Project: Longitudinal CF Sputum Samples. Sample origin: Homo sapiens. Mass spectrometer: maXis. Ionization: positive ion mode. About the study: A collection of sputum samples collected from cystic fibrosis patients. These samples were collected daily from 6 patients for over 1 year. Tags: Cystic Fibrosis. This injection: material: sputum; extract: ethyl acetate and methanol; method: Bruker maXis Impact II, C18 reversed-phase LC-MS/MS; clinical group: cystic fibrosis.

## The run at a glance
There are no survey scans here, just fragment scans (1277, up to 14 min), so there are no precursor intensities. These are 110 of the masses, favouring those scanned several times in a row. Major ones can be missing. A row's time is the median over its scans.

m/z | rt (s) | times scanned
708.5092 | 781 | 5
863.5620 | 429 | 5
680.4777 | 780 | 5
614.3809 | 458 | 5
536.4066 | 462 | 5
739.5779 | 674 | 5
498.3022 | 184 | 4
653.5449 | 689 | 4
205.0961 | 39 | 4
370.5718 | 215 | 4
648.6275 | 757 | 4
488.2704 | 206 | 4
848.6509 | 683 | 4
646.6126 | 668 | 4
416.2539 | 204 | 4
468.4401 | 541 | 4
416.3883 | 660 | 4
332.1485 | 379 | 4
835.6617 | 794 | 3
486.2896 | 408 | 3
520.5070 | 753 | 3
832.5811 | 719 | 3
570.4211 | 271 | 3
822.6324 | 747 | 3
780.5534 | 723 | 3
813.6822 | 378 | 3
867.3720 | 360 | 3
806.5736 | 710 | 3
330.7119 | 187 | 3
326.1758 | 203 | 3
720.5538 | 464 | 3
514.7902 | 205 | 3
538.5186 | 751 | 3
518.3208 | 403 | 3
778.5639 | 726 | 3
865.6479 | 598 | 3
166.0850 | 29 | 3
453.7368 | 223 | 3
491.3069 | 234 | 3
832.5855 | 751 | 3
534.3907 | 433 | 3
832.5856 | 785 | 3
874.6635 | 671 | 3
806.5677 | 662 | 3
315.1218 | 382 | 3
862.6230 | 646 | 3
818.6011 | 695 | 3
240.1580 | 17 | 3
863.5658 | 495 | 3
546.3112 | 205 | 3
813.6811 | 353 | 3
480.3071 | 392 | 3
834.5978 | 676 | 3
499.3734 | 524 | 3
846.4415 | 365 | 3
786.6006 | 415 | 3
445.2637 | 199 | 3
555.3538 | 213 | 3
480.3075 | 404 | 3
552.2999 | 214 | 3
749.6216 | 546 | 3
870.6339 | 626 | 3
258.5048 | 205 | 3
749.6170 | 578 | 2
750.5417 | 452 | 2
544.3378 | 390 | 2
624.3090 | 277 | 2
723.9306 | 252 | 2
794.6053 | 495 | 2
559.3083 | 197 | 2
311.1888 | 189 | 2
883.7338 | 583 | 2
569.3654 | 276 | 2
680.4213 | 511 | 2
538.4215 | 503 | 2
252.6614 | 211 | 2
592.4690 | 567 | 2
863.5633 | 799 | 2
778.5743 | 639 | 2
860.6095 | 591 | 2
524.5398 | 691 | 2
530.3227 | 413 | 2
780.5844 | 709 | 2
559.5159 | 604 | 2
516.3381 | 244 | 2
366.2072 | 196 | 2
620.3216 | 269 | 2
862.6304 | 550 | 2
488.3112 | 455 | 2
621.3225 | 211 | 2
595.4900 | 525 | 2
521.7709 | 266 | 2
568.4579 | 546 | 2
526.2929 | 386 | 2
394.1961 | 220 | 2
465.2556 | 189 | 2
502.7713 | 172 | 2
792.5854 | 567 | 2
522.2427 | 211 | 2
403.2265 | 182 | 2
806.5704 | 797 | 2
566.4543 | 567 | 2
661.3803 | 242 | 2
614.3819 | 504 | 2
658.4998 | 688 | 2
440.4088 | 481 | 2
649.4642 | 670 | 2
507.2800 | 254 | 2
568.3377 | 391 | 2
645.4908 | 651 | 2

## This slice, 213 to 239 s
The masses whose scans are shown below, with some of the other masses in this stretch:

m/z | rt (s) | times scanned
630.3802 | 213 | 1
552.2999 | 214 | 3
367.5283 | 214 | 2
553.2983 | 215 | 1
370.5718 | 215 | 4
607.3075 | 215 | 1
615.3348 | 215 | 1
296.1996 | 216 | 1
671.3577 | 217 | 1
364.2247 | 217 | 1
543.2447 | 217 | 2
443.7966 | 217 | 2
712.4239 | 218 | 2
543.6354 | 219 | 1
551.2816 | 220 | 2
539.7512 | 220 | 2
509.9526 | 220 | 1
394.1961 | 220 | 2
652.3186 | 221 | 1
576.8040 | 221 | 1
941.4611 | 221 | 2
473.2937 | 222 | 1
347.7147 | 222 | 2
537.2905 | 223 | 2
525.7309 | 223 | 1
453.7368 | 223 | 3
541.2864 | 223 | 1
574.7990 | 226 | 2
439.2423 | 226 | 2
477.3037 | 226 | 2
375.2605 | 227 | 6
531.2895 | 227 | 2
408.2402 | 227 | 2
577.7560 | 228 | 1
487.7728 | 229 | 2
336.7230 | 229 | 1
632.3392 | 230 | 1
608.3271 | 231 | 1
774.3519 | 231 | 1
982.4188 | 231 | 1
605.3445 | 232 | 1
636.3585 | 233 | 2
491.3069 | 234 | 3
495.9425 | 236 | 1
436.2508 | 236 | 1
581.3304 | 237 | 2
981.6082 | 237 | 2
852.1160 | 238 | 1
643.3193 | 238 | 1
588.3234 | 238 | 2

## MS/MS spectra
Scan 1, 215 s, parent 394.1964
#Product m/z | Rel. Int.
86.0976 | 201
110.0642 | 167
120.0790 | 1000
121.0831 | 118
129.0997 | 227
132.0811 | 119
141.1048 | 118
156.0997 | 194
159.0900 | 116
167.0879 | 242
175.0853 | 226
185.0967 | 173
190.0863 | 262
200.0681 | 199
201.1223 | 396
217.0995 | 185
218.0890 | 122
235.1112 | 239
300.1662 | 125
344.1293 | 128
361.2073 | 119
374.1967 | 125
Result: C19H28N3O6+; most likely C19H27N3O6 as [M+H]+. No structure assigned.
Annotated peaks: 120.0790 C8H10N+; 159.0900 C10H11N2+; 175.0853 C10H11N2O+; 200.0681 C12H10NO2+; 201.1223 C9H17N2O3+; 217.0995 C17H13+; 235.1112 C17H15O+; 300.1662 C14H24N2O5+•
Possible structures for C19H27N3O6 [M+H]+ (probability): Asp-Phe-Leu, CC(C)CC(NC(=O)C(Cc1ccccc1)NC(=O)C(N)CC(=O)O)C(=O)O 8%; Asp-Leu-Phe, CC(C)CC(NC(=O)C(N)CC(=O)O)C(=O)NC(Cc1ccccc1)C(=O)O 8%; Asp-Phe-Ile, CCC(C)C(NC(=O)C(Cc1ccccc1)NC(=O)C(N)CC(=O)O)C(=O)O 6%; Leu-Phe-Asp, CC(C)CC(N)C(=O)NC(Cc1ccccc1)C(=O)NC(CC(=O)O)C(=O)O 5%; Phe-Asp-Leu, CC(C)CC(NC(=O)C(CC(=O)O)NC(=O)C(N)Cc1ccccc1)C(=O)O 5%; not listed 68%

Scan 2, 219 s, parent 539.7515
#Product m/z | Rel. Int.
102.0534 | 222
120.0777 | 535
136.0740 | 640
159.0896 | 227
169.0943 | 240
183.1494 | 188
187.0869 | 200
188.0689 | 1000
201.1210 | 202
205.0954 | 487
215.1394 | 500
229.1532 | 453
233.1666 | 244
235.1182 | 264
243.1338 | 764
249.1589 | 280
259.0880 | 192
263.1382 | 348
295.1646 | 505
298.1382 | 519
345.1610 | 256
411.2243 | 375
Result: By mass alone: 159.0896 C10H11N2+, 102.0534 C4H8NO2+. Commonly read as 159.0896 (tryptophan immonium), though other structures fit. No confident formula. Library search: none.

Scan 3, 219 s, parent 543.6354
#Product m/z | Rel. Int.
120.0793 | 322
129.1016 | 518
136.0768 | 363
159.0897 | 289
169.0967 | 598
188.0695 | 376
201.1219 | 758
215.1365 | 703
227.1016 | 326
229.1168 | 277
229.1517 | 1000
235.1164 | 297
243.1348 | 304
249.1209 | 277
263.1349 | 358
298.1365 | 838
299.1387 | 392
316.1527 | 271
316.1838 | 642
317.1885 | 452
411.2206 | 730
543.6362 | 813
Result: By mass alone: 159.0897 C10H11N2+, 129.1016 C6H13N2O+, 120.0793 C8H10N+. Commonly read as 159.0897 (tryptophan immonium), 120.0793 (phenylalanine immonium), though other structures fit. No confident formula. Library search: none.

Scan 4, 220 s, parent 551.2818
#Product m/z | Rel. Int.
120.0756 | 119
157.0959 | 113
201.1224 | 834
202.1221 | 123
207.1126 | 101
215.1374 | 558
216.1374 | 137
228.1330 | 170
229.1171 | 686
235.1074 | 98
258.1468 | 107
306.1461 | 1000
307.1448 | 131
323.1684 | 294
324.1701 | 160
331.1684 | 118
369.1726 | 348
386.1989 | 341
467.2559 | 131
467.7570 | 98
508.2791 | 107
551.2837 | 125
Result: C25H39N6O8+; most likely C25H38N6O8 as [M+H]+. No structure assigned.
Annotated peaks: 120.0756 C3H10N3O2+; 157.0959 C7H13N2O2+; 201.1224 C9H17N2O3+; 202.1221 C13H16NO+; 215.1374 C10H19N2O3+; 216.1374 C14H18NO+; 228.1330 C10H18N3O3+; 258.1468 C16H20NO2+; 324.1701 C21H24O3+•; 369.1726 C16H25N4O6+; 386.1989 C16H28N5O6+; 467.2559 C21H35N6O6+ (loss of C4H4O2); 551.2837 precursor

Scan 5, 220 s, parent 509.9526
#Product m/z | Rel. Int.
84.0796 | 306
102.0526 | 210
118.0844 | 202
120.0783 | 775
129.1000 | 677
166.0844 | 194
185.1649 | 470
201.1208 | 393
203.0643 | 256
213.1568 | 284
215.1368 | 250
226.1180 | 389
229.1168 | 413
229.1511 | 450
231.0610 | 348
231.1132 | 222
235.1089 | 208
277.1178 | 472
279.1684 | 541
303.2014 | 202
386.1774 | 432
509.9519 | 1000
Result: By mass alone: 118.0844 C5H12NO2+, 84.0796 C5H10N+. Commonly read as 84.0796 (lysine or pipecolate immonium), though other structures fit. No confident formula. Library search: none.

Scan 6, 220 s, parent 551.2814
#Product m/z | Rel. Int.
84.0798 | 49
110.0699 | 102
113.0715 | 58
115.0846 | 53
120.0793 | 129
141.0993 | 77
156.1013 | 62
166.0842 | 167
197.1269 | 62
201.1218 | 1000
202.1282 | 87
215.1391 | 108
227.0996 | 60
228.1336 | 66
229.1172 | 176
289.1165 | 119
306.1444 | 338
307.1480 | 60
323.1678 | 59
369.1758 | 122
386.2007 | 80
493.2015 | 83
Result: C25H39N6O8+; most likely C25H38N6O8 as [M+H]+. No structure assigned.
Annotated peaks: 84.0798 C5H10N+; 110.0699 C5H8N3+; 120.0793 C8H10N+; 156.1013 C8H14NO2+; 166.0842 C9H12NO2+; 197.1269 C10H17N2O2+; 201.1218 C9H17N2O3+; 202.1282 C7H16N5O2+; 215.1391 C13H17N3+•; 306.1444 C17H22O5+•; 386.2007 C16H28N5O6+; 493.2015 C21H29N6O8+ (loss of C4H10)

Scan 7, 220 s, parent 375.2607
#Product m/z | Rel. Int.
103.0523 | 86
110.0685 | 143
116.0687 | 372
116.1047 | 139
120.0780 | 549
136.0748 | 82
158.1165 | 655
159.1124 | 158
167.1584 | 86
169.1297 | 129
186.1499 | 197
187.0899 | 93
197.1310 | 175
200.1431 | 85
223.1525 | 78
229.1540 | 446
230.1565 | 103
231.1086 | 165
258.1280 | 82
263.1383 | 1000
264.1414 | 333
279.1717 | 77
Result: By mass alone: 158.1165 C8H16NO2+, 136.0748 C8H10NO+. No confident formula. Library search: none.

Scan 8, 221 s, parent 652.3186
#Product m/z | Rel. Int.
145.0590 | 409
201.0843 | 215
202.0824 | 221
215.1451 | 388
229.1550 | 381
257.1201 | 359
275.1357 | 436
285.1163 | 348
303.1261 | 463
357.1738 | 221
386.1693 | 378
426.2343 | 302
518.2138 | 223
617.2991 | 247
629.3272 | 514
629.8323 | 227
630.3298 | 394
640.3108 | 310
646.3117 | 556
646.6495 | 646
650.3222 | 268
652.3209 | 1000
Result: By mass alone: 145.0590 C5H9N2O3+. No confident formula. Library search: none.

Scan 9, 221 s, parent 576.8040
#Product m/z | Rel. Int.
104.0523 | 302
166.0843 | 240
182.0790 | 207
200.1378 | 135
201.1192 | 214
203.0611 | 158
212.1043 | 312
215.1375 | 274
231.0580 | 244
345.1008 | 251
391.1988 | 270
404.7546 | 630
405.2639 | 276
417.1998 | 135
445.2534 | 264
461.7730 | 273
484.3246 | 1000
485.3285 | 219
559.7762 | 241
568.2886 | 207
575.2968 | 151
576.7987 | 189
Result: Neutral losses: NH3 to 559.7762. No confident formula. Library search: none.

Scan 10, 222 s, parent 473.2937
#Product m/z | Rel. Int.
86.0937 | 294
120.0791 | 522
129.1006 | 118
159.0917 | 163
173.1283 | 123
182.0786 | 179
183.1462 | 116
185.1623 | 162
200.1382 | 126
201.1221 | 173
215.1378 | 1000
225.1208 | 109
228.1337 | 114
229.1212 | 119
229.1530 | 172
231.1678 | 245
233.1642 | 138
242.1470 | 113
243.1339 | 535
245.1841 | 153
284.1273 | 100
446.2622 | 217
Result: C22H41N4O7+; most likely C22H40N4O7 as [M+H]+. No structure assigned. A better scan would help confirm this.
Annotated peaks: 120.0791 C8H10N+; 129.1006 C6H13N2O+; 182.0786 C7H10N4O2+•; 185.1623 C10H21N2O+; 200.1382 C9H18N3O2+; 201.1221 C9H17N2O3+; 215.1378 C10H19N2O3+; 225.1208 C11H17N2O3+; 229.1212 C15H17O2+; 229.1530 C11H21N2O3+; 231.1678 C11H23N2O3+; 233.1642 C14H21N2O+; 242.1470 C11H20N3O3+; 243.1339 C14H17N3O+•; 245.1841 C12H25N2O3+

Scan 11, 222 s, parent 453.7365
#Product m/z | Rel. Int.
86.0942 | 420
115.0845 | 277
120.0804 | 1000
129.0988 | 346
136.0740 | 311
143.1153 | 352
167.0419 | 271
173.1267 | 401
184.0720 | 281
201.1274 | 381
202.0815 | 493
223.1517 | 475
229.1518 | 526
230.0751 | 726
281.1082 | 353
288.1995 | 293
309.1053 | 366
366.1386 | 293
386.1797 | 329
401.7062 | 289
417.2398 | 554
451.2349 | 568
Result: By mass alone: 120.0804 C8H10N+. Commonly read as 120.0804 (phenylalanine immonium), though other structures fit. No confident formula. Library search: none.

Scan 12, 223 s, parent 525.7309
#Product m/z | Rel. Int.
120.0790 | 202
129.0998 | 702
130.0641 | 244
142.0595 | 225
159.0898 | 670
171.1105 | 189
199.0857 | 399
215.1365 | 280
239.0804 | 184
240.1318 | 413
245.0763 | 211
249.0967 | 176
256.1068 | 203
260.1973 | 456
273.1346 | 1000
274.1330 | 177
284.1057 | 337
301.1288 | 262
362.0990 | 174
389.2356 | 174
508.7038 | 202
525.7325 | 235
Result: Neutral losses: NH3 to 508.7038. By mass alone: 159.0898 C10H11N2+, 142.0595 C5H8N3O2+, 130.0641 C9H8N+, 120.0790 C8H10N+. Commonly read as 159.0898 (tryptophan immonium), 130.0641 (indole methylene), 120.0790 (phenylalanine immonium), though other structures fit. No confident formula. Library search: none.

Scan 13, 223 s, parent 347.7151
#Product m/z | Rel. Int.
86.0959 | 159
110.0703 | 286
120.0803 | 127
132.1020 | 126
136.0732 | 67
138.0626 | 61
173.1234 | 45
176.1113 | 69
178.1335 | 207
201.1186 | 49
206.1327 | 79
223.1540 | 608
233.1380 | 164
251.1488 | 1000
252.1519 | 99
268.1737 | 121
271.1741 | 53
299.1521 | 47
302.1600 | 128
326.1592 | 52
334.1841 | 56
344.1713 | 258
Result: By mass alone: 120.0803 C8H10N+, 110.0703 C5H8N3+, 86.0959 C5H12N+. Commonly read as 110.0703 (histidine immonium), 86.0959 (leucine or isoleucine immonium), though other structures fit. No confident formula. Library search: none.

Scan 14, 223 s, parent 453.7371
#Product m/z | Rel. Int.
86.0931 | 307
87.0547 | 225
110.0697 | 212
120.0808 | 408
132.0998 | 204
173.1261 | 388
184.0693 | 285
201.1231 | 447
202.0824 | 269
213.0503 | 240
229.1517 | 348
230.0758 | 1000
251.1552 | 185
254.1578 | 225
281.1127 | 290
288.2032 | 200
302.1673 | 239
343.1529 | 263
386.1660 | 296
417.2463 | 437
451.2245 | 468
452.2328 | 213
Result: By mass alone: 120.0808 C8H10N+, 110.0697 C5H8N3+, 87.0547 C3H7N2O+. Commonly read as 120.0808 (phenylalanine immonium), 110.0697 (histidine immonium), though other structures fit. No confident formula. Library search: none.

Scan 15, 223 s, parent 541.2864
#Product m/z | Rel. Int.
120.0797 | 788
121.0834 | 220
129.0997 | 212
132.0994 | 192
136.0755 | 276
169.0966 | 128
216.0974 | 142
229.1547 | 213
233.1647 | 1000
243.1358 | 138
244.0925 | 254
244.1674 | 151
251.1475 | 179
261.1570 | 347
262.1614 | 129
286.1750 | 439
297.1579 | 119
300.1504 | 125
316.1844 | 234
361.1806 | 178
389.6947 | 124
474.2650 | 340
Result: By mass alone: 136.0755 C8H10NO+, 120.0797 C8H10N+. Commonly read as 136.0755 (tyrosine immonium), 120.0797 (phenylalanine immonium), though other structures fit. No confident formula. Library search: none.

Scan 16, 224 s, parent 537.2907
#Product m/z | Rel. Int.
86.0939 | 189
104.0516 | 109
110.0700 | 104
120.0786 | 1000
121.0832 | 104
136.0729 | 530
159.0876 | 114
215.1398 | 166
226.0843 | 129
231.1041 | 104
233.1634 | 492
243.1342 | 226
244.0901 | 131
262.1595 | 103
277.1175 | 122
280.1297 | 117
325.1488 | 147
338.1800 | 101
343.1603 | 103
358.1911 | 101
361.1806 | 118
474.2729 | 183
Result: C26H41N4O8+; most likely C26H40N4O8 as [M+H]+. No structure assigned. Likely class: Polypeptides. A better scan would help confirm this.
Annotated peaks: 110.0700 C5H8N3+; 215.1398 C13H17N3+•; 226.0843 C14H12NO2+; 233.1634 C14H21N2O+; 243.1342 C14H17N3O+•; 244.0901 C9H14N3O5+; 277.1175 C14H17N2O4+; 325.1488 C14H21N4O5+; 338.1800 C14H28NO8+; 361.1806 C15H27N3O7+•

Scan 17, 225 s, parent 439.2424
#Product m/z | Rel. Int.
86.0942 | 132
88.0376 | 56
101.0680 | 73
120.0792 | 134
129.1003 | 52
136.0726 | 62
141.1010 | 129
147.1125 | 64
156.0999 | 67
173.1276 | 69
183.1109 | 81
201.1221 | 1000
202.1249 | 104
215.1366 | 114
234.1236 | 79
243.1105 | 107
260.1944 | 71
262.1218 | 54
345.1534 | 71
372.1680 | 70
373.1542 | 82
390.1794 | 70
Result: Ion formula probably C22H35N2O7+. A better scan would help confirm this.
Annotated peaks: 120.0792 C8H10N+; 129.1003 C6H13N2O+; 141.1010 C7H13N2O+; 147.1125 C6H15N2O2+; 156.0999 C8H14NO2+; 173.1276 C8H17N2O2+; 183.1109 C9H15N2O2+; 201.1221 C9H17N2O3+; 215.1366 C10H19N2O3+

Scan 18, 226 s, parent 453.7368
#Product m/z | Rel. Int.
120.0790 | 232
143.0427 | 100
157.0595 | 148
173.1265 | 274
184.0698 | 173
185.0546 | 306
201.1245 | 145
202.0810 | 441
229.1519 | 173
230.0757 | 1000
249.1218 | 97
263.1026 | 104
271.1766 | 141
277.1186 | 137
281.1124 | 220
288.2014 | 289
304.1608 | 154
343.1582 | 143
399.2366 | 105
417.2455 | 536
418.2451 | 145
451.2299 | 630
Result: By mass alone: 157.0595 C6H9N2O3+, 120.0790 C8H10N+. Commonly read as 120.0790 (phenylalanine immonium), though other structures fit. No confident formula. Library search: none.

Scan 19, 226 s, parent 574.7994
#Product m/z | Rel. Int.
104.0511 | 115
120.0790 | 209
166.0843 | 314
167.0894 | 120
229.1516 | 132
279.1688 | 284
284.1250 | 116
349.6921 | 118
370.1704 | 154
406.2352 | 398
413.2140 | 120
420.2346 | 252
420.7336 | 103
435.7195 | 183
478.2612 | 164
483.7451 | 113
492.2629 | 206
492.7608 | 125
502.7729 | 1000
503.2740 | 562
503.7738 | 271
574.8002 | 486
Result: By mass alone: 120.0790 C8H10N+. Commonly read as 120.0790 (phenylalanine immonium), though other structures fit. No confident formula. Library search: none.

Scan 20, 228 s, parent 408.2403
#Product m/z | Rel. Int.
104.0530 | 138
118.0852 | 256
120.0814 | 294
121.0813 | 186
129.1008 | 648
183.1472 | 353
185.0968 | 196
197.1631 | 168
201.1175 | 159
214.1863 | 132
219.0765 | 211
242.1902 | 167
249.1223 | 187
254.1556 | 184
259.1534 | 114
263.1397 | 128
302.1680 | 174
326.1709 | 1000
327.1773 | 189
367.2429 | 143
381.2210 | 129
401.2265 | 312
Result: By mass alone: 118.0852 C5H12NO2+. No confident formula. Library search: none.

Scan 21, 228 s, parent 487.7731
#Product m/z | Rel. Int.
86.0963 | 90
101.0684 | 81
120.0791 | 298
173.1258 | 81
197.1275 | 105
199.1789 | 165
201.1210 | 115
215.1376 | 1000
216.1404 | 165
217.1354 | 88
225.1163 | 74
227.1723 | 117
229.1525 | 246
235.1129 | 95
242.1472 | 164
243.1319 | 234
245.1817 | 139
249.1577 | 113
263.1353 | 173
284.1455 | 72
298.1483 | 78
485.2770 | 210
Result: By mass alone: 120.0791 C8H10N+, 86.0963 C5H12N+. Commonly read as 120.0791 (phenylalanine immonium), though other structures fit. No confident formula. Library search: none.

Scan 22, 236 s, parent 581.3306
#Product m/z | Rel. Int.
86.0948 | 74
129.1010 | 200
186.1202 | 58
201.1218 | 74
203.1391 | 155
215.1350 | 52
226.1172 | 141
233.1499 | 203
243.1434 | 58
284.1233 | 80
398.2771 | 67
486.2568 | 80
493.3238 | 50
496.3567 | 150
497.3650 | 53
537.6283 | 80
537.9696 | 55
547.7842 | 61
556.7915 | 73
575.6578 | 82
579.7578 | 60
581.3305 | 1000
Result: By mass alone: 86.0948 C5H12N+. Commonly read as 86.0948 (leucine or isoleucine immonium), though other structures fit. No confident formula. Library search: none.

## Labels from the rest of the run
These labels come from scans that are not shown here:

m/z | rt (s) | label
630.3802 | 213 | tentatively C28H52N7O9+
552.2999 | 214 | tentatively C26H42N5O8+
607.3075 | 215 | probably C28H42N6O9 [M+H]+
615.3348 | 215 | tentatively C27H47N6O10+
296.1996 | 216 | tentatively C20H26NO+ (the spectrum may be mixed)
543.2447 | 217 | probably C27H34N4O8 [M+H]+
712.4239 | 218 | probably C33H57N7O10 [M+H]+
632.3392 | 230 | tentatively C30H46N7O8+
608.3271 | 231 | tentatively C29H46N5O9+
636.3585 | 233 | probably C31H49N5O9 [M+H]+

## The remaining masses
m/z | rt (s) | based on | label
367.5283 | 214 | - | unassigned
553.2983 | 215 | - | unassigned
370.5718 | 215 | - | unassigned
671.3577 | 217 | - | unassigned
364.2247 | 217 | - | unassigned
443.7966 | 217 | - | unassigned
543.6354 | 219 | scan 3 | unassigned
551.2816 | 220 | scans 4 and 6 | probably C25H38N6O8 [M+H]+
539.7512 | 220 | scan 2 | unassigned
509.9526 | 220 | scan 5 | unassigned
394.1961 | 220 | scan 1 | probably C19H27N3O6 [M+H]+
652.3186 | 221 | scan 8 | unassigned
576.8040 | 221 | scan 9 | unassigned
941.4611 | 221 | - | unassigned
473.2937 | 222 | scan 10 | probably C22H40N4O7 [M+H]+
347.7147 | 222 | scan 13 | unassigned
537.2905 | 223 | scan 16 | probably C26H40N4O8 [M+H]+
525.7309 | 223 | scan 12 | unassigned
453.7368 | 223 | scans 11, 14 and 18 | unassigned
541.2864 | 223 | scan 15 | unassigned
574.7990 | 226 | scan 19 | unassigned
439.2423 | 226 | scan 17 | tentatively C22H35N2O7+
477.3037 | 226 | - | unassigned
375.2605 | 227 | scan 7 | unassigned
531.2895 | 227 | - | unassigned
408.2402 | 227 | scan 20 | unassigned
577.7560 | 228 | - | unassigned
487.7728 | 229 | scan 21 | unassigned
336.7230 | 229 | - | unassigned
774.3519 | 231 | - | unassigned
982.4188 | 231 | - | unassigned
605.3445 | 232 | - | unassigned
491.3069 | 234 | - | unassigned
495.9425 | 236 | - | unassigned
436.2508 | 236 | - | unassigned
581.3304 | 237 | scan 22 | unassigned
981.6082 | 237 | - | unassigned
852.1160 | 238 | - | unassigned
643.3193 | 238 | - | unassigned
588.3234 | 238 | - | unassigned